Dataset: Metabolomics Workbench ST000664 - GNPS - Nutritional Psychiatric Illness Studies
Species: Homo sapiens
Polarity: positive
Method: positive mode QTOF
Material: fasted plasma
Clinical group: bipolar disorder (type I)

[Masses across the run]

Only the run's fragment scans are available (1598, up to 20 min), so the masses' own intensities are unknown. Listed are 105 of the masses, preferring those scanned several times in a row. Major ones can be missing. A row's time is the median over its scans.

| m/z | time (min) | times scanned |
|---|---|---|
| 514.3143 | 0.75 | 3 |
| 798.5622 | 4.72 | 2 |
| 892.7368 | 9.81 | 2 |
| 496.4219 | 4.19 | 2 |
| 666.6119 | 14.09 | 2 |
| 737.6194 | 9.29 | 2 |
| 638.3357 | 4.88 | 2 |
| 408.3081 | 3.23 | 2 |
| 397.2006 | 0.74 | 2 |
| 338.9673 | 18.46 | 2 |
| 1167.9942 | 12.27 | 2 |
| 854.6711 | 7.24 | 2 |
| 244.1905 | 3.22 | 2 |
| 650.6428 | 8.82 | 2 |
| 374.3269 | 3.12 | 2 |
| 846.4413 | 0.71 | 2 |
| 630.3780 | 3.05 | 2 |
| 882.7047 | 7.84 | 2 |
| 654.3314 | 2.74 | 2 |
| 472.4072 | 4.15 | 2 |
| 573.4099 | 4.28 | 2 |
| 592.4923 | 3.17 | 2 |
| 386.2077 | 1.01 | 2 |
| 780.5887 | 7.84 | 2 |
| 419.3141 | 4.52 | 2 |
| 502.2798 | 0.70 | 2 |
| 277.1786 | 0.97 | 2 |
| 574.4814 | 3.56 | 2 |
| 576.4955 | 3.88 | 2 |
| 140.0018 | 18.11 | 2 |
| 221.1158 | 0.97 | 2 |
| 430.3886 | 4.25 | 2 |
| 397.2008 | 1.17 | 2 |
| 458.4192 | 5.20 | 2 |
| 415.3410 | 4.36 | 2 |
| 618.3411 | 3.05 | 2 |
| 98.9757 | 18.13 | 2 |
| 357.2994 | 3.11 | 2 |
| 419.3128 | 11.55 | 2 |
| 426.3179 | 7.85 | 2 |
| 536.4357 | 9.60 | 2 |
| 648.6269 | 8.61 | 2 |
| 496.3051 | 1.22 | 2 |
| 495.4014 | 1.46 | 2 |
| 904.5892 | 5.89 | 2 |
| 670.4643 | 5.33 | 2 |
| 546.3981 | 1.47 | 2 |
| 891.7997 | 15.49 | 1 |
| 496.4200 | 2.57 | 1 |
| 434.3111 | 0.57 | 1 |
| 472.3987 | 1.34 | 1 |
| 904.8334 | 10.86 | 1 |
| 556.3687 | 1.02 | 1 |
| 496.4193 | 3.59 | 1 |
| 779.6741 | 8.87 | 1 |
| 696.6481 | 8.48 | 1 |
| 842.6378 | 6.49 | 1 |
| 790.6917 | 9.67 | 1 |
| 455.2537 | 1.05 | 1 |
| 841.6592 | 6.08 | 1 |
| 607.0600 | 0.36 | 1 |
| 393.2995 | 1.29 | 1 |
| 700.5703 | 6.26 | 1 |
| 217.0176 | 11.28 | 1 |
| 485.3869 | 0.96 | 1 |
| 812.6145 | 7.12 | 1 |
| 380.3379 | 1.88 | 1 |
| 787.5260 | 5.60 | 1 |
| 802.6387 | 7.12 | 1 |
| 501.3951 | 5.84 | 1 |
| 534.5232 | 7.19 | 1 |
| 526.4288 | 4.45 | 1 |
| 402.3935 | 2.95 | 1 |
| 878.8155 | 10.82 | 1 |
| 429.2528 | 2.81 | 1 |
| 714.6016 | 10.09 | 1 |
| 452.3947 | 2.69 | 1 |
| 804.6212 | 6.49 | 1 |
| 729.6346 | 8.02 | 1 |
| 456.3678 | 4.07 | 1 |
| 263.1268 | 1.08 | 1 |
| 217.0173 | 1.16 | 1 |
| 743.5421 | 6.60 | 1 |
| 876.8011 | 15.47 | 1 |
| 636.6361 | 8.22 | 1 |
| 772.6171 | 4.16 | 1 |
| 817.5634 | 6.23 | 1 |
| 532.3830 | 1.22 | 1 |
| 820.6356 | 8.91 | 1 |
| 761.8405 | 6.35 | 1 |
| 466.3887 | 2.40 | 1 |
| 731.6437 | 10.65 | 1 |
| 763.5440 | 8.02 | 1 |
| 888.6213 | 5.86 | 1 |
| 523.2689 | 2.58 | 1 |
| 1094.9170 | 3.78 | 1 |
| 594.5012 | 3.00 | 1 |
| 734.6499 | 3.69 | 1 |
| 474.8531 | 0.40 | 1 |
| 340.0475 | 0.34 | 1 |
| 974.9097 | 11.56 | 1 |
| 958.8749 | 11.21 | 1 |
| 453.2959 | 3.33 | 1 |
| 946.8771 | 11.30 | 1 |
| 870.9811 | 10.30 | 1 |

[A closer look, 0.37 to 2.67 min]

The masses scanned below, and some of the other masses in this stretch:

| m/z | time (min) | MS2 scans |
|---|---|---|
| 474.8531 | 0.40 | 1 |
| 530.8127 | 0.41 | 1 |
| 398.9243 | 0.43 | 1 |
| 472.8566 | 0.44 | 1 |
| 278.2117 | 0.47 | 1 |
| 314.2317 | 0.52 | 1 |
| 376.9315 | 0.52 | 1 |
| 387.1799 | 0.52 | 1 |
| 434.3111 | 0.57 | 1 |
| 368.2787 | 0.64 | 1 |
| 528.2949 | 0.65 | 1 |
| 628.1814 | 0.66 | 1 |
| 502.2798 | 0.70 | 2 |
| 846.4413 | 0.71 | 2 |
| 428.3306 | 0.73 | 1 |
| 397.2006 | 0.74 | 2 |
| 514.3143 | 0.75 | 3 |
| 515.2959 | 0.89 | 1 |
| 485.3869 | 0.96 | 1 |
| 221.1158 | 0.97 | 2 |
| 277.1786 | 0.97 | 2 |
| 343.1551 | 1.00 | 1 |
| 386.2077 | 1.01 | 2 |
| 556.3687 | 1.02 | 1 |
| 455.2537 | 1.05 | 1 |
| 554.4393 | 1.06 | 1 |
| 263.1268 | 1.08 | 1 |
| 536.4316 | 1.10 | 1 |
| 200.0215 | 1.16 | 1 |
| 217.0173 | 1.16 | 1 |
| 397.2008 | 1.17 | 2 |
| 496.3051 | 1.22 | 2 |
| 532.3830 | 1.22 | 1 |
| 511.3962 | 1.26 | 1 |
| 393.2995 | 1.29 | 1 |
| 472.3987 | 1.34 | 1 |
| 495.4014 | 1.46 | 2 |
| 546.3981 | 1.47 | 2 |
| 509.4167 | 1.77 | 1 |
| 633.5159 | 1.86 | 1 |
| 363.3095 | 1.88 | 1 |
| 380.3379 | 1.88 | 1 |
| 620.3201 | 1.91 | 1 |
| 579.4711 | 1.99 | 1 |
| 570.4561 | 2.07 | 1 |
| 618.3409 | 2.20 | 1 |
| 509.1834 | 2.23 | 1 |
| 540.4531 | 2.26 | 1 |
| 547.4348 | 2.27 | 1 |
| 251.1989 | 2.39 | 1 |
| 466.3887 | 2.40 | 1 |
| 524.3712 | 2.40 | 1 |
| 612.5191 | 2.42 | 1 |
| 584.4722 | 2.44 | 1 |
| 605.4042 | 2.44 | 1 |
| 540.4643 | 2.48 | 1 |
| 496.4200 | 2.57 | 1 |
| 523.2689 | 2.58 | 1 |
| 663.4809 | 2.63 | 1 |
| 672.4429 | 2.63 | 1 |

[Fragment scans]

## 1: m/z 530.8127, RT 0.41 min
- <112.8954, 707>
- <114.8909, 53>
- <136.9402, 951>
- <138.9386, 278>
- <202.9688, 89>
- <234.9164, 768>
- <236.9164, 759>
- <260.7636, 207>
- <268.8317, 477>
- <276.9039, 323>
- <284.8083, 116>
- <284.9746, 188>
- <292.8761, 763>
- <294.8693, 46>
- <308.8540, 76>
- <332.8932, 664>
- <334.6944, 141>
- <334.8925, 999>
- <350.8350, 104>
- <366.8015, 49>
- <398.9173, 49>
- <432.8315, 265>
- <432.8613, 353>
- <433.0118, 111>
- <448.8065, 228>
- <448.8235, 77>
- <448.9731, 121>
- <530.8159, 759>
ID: Reads as inorganic or metal-containing ion.

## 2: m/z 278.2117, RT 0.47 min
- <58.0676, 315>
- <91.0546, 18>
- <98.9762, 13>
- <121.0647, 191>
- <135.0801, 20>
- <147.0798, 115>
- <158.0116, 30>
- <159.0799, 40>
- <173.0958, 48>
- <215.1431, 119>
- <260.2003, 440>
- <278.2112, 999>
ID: Putatively Venlafaxine (C17H27NO2, [M+H]+): c1(C(CN(C)C)C2(O)CCCCC2)ccc(OC)cc1 Stereochemistry is not determined.
Fragment ions:
278.2112 precursor
260.2003 C17H26NO+ (loss of H2O)
215.1431 C15H19O+
147.0798 C10H11O+ (loss of C7H17NO)
135.0801 C9H11O+ (loss of C8H17NO)
121.0647 C8H9O+ (loss of C9H19NO)

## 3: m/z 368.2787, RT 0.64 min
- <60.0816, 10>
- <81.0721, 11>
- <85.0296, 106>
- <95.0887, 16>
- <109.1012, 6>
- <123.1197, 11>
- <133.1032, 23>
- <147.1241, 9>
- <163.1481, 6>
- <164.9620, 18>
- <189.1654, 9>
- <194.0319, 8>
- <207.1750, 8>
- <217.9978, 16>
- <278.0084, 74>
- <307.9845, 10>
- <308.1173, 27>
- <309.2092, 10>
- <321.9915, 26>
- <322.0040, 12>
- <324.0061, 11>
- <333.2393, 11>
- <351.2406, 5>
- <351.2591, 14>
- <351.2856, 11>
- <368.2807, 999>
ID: acylcarnitine; CAR 14:2; C21H37NO4; [M+H]+. The chain is known only by its carbons and double bonds.
Fragment ions:
368.2807 precursor
207.1750 C14H23O+ (loss of C7H15NO3)
189.1654 C14H21+ (loss of C7H17NO4)
163.1481 C12H19+
109.1012 C8H13+
85.0296 C4H5O2+
60.0816 C3H10N+

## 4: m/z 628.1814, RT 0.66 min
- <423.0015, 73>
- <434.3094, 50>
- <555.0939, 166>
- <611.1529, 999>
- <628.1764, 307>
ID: Tentative formulas, best first: C29H35NNaO11S+, score 0.69; C34H30NO11+, score 0.30. Top candidate: [M+Na]+ of C29H35NO11S. Under C29H35NNaO11S+: fragment formulas: 611.1529 C29H32NaO11S+, 555.0939 C25H24NaO11S+.

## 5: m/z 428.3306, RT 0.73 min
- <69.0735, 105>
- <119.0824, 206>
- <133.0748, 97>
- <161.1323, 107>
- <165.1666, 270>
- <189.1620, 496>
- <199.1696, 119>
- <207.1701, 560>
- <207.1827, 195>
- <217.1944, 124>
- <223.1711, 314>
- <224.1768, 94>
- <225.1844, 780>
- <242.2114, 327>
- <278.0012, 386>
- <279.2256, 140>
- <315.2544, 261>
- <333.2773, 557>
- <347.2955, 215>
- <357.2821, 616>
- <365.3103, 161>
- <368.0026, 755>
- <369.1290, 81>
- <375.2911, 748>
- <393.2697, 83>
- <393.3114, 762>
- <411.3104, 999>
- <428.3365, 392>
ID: Small ions: 161.1323 C12H17+.

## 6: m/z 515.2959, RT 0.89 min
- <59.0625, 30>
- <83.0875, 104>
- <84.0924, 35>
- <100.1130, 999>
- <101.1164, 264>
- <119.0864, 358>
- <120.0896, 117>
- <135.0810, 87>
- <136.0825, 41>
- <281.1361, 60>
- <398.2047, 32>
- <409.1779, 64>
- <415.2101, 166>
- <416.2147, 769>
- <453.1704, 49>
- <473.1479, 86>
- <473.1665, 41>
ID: Small ions: 119.0864 C9H11+, 100.1130 C6H14N+.

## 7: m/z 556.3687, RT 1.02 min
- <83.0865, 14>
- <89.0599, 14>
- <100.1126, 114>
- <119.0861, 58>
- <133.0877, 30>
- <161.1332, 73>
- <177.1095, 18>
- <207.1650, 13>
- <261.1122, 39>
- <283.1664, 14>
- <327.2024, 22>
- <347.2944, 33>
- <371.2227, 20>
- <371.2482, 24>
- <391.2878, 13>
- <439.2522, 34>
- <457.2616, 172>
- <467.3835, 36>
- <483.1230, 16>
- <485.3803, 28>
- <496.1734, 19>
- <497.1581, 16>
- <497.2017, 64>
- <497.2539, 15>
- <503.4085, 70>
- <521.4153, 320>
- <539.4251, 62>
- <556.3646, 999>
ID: Small ions: 161.1332 C12H17+, 119.0861 C9H11+, 100.1126 C6H14N+.

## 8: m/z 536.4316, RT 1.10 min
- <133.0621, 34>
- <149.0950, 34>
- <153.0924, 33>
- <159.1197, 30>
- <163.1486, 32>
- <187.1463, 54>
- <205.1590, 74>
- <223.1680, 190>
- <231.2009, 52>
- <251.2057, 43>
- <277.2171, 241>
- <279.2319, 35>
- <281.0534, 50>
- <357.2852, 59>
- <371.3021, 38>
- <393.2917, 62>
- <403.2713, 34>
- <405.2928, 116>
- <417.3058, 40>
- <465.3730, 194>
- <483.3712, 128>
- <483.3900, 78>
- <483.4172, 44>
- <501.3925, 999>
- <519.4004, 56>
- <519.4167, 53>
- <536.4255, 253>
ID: Ion C32H58NO5+, likely [M+NH4]+ of C32H54O5; structure open.
Fragment ions:
501.3925 C32H53O4+ (loss of H2O + NH3)
465.3730 C32H49O2+
277.2171 C18H29O2+
205.1590 C14H21O+

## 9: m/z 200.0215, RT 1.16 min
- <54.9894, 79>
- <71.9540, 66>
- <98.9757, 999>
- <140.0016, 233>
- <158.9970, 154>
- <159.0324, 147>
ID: Likely calcium adduct ion: CaC6H10NO4+.

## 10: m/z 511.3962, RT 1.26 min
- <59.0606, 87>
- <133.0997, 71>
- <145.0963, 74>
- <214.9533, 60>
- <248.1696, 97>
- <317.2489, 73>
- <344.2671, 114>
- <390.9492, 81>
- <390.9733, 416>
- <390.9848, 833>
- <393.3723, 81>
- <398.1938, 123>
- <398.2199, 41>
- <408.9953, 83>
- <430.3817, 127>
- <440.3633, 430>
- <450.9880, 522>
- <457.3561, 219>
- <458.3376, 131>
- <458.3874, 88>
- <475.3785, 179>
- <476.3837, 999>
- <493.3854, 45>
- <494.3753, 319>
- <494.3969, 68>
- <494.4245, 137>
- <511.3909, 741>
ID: Neutral losses: 2 H2O to 475.3785. Small ions: 59.0606 C2H7N2+.

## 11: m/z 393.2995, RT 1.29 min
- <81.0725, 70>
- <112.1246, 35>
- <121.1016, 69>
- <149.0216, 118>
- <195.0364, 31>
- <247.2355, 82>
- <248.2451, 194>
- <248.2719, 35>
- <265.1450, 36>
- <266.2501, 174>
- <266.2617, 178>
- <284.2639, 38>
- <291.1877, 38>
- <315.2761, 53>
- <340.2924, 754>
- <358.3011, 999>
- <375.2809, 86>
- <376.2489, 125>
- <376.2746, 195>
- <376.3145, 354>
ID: Neutral losses: NH3 to 376.2746. Small ions: 121.1016 C9H13+.

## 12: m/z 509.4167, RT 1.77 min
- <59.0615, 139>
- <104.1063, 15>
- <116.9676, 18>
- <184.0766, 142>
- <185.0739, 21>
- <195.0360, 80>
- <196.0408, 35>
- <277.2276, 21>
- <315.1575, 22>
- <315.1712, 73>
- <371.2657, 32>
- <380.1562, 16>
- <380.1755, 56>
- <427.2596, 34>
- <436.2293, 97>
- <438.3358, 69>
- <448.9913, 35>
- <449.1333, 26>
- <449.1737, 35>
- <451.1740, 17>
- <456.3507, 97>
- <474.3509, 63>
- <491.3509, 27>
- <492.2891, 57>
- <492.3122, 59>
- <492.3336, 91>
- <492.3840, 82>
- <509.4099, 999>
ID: Small ions: 104.1063 C5H14NO+, 59.0615 C2H7N2+.

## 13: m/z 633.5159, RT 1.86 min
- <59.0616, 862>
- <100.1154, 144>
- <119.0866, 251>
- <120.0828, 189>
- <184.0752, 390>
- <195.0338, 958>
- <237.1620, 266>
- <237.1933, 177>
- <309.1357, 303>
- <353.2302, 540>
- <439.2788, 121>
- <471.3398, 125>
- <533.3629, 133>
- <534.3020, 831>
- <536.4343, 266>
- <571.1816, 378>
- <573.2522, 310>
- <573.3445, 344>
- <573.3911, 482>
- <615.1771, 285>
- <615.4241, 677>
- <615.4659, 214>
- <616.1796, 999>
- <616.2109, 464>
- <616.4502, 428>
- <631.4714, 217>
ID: Small ions: 119.0866 C9H11+, 59.0616 C2H7N2+.

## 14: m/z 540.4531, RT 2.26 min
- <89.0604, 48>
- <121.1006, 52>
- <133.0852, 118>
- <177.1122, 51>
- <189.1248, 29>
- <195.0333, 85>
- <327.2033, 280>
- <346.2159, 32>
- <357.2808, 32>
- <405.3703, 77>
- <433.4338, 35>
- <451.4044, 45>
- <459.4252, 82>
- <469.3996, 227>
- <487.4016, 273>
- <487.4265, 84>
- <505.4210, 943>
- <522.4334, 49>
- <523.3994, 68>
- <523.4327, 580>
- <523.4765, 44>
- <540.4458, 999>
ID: Neutral losses: H2O + NH3 to 505.4210. Small ions: 89.0604 C4H9O2+.

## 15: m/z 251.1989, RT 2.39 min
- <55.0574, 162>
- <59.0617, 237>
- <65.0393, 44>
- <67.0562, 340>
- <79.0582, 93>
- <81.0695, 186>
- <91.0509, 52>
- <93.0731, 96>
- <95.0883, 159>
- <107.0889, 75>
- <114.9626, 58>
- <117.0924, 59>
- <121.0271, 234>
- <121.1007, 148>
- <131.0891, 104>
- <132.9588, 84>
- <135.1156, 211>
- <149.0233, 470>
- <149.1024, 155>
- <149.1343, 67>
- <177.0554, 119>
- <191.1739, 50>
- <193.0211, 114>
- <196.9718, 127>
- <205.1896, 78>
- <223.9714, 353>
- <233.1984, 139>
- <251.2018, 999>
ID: Best ion formula, uncertain: C16H27O2+.

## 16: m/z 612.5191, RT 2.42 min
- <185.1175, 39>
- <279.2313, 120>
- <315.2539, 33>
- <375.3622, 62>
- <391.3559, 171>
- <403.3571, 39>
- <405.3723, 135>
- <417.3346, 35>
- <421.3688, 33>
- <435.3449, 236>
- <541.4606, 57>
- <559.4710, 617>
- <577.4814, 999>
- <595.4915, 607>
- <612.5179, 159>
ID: Ion C36H70NO6+, likely [M+NH4]+ of C36H66O6; structure open.
Fragment ions:
612.5179 precursor
595.4915 C36H67O6+ (loss of NH3)
577.4814 C36H65O5+ (loss of H2O + NH3)
559.4710 C36H63O4+ (loss of 2 H2O + NH3)
541.4606 C36H61O3+
405.3723 C27H49O2+
391.3559 C26H47O2+
375.3622 C26H47O+
279.2313 C18H31O2+

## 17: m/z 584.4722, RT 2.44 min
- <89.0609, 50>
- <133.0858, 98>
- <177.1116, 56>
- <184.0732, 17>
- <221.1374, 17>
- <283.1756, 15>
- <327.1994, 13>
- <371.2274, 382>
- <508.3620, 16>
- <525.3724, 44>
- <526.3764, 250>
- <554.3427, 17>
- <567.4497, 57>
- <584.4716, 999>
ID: Tentatively CCCCCCCCCCCCCCOCCOCCOCCOCCOCCOCCOCCOCCO or a related isomer (C30H62O9, [M+NH4]+).
Fragment ions:
584.4716 precursor
567.4497 C30H63O9+ (loss of NH3)
371.2274 C16H35O9+
221.1374 C10H21O5+
177.1116 C8H17O4+
133.0858 C6H13O3+
89.0609 C4H9O2+
Chance of each structure for C30H62O9 [M+NH4]+:
CCCCCCCCCCCCCCOCCOCCOCCOCCOCCOCCOCCOCCO 0.39
CCCCCCCCCCCCC(C)OCCOCCOCCOCCOCCOCCOCCOCCO (in silico) 0.05
other 0.56

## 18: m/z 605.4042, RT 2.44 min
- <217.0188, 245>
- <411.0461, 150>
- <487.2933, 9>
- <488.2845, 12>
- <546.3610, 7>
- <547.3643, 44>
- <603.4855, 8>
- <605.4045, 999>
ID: Comes out with scan 17, and together they fit one molecule, C30H62O9, as [M+NH4]+ there and [M+K]+ here. The ion is then C30H62KO9+.

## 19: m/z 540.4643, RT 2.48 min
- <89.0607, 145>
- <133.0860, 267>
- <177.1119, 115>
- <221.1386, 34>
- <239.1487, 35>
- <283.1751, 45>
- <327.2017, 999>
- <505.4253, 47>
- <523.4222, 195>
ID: Best ion formula, uncertain: C32H62NO5+. This scan alone may not settle the call.

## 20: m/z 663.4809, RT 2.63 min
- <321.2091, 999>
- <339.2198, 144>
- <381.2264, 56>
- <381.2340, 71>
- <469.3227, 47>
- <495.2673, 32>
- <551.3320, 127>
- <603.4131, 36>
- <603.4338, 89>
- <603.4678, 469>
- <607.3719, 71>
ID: Best ion formula, uncertain: C37H68NaO8+. Another ion of the same compound would help confirm this.
Fragment ions:
603.4678 C37H63O6+
339.2198 C19H31O5+
321.2091 C19H29O4+

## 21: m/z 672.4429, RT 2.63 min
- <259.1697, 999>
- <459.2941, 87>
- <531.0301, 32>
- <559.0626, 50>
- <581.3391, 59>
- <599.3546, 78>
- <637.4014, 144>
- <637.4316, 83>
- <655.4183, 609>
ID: Tentative formulas, best first: C46H58NO3+, score 0.10. Neutral losses: NH3 to 655.4183.

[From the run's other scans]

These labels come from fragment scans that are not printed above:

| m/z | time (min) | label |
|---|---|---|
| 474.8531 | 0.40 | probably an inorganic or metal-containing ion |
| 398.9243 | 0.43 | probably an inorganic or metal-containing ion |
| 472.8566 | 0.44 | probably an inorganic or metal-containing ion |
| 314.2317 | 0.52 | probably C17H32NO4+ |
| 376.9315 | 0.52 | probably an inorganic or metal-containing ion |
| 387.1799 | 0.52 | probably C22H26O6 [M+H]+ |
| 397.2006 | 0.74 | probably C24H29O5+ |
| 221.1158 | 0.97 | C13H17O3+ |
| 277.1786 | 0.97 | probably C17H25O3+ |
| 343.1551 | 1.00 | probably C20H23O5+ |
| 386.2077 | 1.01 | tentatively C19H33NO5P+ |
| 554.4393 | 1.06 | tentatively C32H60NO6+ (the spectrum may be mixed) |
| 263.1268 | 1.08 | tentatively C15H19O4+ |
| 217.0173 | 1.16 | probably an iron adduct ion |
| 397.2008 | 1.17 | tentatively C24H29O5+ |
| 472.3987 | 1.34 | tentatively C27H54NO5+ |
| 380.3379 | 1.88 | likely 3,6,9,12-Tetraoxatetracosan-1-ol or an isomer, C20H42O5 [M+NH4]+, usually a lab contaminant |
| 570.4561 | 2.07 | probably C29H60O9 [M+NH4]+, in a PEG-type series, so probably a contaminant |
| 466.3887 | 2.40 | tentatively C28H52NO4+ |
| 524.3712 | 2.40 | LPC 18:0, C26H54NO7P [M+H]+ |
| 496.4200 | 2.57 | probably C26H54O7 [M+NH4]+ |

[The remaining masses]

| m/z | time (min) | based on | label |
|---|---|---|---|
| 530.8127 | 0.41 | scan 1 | probably an inorganic or metal-containing ion |
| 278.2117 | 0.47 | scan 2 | putatively Venlafaxine, C17H27NO2 [M+H]+ |
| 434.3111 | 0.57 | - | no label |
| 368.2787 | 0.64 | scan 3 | CAR 14:2, C21H37NO4 [M+H]+ |
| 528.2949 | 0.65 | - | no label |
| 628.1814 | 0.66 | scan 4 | no label |
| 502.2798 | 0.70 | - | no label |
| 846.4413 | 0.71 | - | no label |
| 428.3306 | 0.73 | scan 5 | no label |
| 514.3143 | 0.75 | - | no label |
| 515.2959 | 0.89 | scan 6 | no label |
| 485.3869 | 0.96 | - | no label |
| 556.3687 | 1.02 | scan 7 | no label |
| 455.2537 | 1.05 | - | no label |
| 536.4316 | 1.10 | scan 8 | probably C32H54O5 [M+NH4]+ |
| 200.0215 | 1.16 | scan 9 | probably a calcium adduct ion |
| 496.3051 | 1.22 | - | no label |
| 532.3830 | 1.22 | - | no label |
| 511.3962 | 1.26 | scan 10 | no label |
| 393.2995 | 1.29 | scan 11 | no label |
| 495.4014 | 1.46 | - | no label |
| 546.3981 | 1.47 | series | likely a PEG-type polymer or detergent, one of a series with steps of C2H4O |
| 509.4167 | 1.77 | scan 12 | no label |
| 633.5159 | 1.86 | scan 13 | no label |
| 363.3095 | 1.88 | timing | probably [M+H]+ of the molecule that gives 380.3379 (likely 3,6,9,12-Tetraoxatetracosan-1-ol or an isomer), usually a lab contaminant |
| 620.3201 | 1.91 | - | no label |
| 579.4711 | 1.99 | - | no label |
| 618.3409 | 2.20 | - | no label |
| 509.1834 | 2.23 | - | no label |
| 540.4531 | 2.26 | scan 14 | no label |
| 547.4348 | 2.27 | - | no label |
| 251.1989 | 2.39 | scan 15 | tentatively C16H27O2+ |
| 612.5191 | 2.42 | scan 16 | probably C36H66O6 [M+NH4]+ |
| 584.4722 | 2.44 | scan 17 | tentatively CCCCCCCCCCCCCCOCCOCCOCCOCCOCCOCCOCCOCCO or an isomer, C30H62O9 [M+NH4]+, usually a lab contaminant |
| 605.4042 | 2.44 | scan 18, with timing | probably [M+K]+ of the molecule that gives 584.4722 (tentatively CCCCCCCCCCCCCCOCCOCCOCCOCCOCCOCCOCCOCCO or an isomer), usually a lab contaminant |
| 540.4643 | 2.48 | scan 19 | tentatively C32H62NO5+ |
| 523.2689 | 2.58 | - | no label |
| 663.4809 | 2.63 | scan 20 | tentatively C37H68NaO8+ |
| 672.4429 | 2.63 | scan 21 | no label |

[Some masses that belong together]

- At 1.88 min, 2 masses probably come from one molecule, likely 3,6,9,12-Tetraoxatetracosan-1-ol or an isomer (C20H42O5), usually a lab contaminant: 380.3379 [M+NH4]+ and 363.3095 [M+H]+.
- At 2.44 min, 2 masses probably come from one molecule, tentatively CCCCCCCCCCCCCCOCCOCCOCCOCCOCCOCCOCCOCCO or an isomer (C30H62O9), usually a lab contaminant: 584.4722 [M+NH4]+ and 605.4042 [M+K]+.